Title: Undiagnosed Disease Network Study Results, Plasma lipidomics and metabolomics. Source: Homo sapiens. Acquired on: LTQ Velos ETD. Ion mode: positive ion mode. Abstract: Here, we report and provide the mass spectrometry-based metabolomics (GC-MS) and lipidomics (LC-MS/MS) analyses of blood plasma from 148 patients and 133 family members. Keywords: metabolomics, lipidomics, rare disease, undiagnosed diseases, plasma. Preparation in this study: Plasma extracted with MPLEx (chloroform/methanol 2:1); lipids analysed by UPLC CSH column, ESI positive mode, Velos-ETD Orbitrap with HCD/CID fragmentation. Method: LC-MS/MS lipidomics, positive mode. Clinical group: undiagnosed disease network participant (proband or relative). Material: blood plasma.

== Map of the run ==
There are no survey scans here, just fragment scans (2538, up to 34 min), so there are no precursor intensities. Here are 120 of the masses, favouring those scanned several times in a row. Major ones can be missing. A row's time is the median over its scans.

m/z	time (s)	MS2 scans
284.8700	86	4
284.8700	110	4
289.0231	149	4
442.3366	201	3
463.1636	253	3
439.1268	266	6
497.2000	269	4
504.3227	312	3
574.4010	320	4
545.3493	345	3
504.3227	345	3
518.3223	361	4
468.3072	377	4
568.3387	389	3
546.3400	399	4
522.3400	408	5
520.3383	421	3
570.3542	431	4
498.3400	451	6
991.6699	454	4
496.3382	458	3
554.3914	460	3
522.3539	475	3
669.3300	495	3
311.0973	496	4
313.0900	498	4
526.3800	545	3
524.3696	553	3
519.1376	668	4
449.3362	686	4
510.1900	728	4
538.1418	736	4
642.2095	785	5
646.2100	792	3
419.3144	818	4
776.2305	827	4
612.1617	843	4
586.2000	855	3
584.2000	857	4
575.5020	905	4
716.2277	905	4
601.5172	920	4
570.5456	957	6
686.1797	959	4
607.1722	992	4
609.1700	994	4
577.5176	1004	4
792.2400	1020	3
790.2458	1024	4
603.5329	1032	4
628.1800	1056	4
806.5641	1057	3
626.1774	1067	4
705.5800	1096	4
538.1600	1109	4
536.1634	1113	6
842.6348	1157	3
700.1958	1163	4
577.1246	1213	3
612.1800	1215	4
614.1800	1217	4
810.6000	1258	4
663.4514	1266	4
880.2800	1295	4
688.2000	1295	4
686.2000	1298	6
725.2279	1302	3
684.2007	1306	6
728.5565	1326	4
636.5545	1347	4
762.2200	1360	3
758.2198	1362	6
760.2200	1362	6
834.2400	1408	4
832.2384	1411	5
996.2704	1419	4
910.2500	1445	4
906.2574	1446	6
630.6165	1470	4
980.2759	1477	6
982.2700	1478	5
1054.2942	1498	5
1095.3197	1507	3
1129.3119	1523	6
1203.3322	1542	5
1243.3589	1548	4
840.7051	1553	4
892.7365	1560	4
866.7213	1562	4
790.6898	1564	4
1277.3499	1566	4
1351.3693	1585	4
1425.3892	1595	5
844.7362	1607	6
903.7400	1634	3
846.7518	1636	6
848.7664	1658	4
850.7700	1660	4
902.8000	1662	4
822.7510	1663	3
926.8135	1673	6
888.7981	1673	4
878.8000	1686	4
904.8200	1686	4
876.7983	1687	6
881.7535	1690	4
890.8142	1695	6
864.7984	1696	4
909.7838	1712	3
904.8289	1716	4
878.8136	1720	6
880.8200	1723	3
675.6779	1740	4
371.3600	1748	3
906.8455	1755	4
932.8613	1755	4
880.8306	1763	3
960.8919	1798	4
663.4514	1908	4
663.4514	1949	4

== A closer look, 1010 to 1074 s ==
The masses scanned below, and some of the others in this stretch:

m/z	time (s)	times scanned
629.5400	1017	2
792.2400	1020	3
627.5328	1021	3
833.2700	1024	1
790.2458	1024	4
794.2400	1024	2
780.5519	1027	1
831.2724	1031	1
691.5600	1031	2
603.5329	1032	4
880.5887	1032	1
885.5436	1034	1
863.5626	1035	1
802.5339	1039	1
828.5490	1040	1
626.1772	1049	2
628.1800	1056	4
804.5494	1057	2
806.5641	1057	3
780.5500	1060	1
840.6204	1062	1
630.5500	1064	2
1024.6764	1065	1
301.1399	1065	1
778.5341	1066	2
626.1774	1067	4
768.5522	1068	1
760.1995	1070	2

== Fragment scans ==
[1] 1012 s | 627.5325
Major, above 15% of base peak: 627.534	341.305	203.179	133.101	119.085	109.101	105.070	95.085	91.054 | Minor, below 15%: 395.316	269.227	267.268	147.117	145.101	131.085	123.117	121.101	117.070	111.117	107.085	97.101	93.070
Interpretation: Tentative composition C41H71O4+.
Peaks:
m/z 91.054 C7H7+
m/z 93.070 C7H9+
m/z 95.085 C7H11+
m/z 97.101 C7H13+
m/z 105.070 C8H9+
m/z 107.085 C8H11+
m/z 109.101 C8H13+
m/z 111.117 C8H15+
m/z 117.070 C9H9+
m/z 119.085 C9H11+
m/z 121.101 C9H13+
m/z 123.117 C9H15+
m/z 131.085 C10H11+
m/z 133.101 C10H13+
m/z 145.101 C11H13+
m/z 147.117 C11H15+
m/z 203.179 C15H23+
m/z 267.268 C18H35O+
m/z 269.227 C20H29+
m/z 341.305 C21H41O3+
m/z 395.316 C24H43O4+
m/z 627.534 precursor

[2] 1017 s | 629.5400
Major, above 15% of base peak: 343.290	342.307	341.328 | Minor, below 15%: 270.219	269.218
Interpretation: Tentative composition C41H71O4+. What was isolated is the M+2 isotope of that ion.

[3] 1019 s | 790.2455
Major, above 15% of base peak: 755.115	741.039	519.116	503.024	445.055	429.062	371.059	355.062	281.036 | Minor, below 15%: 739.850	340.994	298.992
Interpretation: Reads as siloxane background ion. A better scan would help confirm this.

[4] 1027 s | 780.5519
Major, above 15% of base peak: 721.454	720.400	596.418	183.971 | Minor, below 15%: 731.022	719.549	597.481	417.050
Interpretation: Tentative composition C44H79NO8P+. A better scan would help confirm this. Much of the strong signal is not assigned to this ion.

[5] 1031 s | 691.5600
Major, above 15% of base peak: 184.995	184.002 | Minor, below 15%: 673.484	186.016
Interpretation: Reads as inorganic or metal-containing ion. A better scan would help confirm this.

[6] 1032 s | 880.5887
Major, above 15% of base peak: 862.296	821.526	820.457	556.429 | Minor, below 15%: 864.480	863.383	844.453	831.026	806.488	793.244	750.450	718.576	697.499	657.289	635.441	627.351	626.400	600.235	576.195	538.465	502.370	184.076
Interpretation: Tentative composition C45H87NO13P+. A better scan would help confirm this.

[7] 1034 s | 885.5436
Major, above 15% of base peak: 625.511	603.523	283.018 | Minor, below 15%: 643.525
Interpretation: Tentative composition C45H83NaO13P+.
Peaks:
m/z 283.018 C6H13NaO9P+
m/z 643.525 C39H72NaO5+

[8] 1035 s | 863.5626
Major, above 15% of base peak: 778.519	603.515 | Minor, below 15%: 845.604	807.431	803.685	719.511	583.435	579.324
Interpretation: Tentative composition C45H84O13P+. A better scan would help confirm this.

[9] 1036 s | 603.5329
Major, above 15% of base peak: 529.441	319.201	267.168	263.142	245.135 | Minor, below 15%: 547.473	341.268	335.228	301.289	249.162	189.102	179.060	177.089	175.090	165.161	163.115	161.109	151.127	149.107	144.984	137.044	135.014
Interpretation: Ion formula C39H71O4+; adduct and structure open. A better scan would help confirm this.

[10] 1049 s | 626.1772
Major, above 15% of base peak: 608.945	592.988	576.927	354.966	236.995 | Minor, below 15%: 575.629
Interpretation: Reads as siloxane background ion. A better scan would help confirm this.

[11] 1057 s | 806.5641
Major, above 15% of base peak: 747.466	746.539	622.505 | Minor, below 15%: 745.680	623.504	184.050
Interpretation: Tentative composition C46H81NO8P+. A better scan would help confirm this. Much of the strong signal is not assigned to this ion.

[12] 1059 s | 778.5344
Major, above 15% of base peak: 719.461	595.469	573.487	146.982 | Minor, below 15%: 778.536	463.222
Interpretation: Tentative composition C42H78NNaO8P+.
Peaks:
m/z 146.982 C2H5NaO4P+
m/z 463.222 C23H37NaO6P+
m/z 573.487 C37H65O4+
m/z 719.461 C39H69NaO8P+ (C3H9N lost)
m/z 778.536 precursor

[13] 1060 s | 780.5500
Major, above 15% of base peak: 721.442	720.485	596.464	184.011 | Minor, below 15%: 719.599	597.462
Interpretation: Tentative composition C44H79NO8P+. A better scan would help confirm this. Much of the strong signal is not assigned to this ion.

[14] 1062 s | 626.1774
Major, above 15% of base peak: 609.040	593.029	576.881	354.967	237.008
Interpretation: Reads as siloxane background ion. A better scan would help confirm this.

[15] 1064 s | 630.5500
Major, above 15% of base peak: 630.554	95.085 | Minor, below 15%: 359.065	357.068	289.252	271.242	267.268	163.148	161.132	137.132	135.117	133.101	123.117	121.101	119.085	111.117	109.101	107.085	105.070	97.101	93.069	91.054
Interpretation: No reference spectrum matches. No confident formula. By mass alone: 163.148 C12H19+, 161.132 C12H17+, 137.132 C10H17+, 135.117 C10H15+, 133.101 C10H13+, 123.117 C9H15+, 121.101 C9H13+, 119.085 C9H11+, 111.117 C8H15+, 109.101 C8H13+, 107.085 C8H11+, 105.070 C8H9+, 97.101 C7H13+, 95.085 C7H11+, 93.069 C7H9+, 91.054 C7H7+. Possible markers: 91.054 (benzyl or tropylium).

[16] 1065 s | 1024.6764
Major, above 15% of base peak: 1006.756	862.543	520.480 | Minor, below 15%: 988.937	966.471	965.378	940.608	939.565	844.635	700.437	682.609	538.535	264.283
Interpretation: Tentative composition C52H98NO18+. A better scan would help confirm this. Much of the strong signal is not assigned to this ion.

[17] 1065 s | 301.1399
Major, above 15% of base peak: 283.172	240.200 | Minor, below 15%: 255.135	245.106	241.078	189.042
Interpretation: Tentative composition C16H22NaO4+. A better scan would help confirm this.

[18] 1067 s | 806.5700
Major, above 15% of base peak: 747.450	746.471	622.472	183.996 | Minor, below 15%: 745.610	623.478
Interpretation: Tentative composition C46H81NO8P+. Much of the strong signal is not assigned to this ion.

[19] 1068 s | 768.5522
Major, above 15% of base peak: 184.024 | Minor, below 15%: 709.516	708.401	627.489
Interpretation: Likely formula C43H78NO8P ([M+H]+, ion C43H79NO8P+).
Peaks:
m/z 184.024 C7H6NO5+
m/z 627.489 C40H68O3P+
m/z 709.516 C41H74O7P+ (C2H5NO lost)

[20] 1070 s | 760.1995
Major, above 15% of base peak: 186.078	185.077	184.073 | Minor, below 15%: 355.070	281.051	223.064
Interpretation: Reads as siloxane background ion. A better scan would help confirm this.

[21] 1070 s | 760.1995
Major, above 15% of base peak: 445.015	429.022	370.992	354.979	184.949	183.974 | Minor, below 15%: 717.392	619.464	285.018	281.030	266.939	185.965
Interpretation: Reads as siloxane background ion. A better scan would help confirm this.

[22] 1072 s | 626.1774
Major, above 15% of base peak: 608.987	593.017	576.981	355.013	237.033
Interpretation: Reads as siloxane background ion. A better scan would help confirm this.

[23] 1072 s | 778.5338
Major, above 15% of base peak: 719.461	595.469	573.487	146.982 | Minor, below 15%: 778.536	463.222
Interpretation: Tentative composition C42H78NNaO8P+.
Peaks:
m/z 146.982 C2H5NaO4P+
m/z 463.222 C23H37NaO6P+
m/z 573.487 C37H65O4+
m/z 719.461 C39H69NaO8P+ (C3H9N lost)
m/z 778.536 precursor

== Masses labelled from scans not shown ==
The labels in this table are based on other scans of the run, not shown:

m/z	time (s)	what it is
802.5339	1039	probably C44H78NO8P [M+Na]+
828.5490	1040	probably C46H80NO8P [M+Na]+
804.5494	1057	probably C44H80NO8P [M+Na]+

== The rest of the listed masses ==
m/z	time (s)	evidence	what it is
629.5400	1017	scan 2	perhaps an isotope peak of C41H71O4+
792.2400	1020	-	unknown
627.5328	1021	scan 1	tentatively C41H71O4+
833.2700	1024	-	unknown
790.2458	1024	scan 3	probably a siloxane background ion
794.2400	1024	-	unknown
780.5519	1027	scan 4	tentatively C44H79NO8P+ (the spectrum may be mixed)
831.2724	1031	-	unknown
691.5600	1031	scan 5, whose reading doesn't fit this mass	unknown
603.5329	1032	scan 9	probably C39H71O4+
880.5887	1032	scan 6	tentatively C45H87NO13P+
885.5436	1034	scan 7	tentatively C45H83NaO13P+
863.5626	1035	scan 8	tentatively C45H84O13P+
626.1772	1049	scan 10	probably a siloxane background ion
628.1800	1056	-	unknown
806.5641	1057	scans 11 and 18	tentatively C46H81NO8P+ (the spectrum may be mixed)
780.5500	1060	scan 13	tentatively C44H79NO8P+ (the spectrum may be mixed)
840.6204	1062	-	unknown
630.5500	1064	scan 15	unknown
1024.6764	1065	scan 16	tentatively C52H98NO18+ (the spectrum may be mixed)
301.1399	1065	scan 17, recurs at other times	tentatively C16H22NaO4+ (perhaps background, or a peak's tail)
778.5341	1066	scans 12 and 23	tentatively C42H78NNaO8P+
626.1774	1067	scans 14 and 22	probably a siloxane background ion
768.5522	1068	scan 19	probably C43H78NO8P [M+H]+
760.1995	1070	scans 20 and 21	probably a siloxane background ion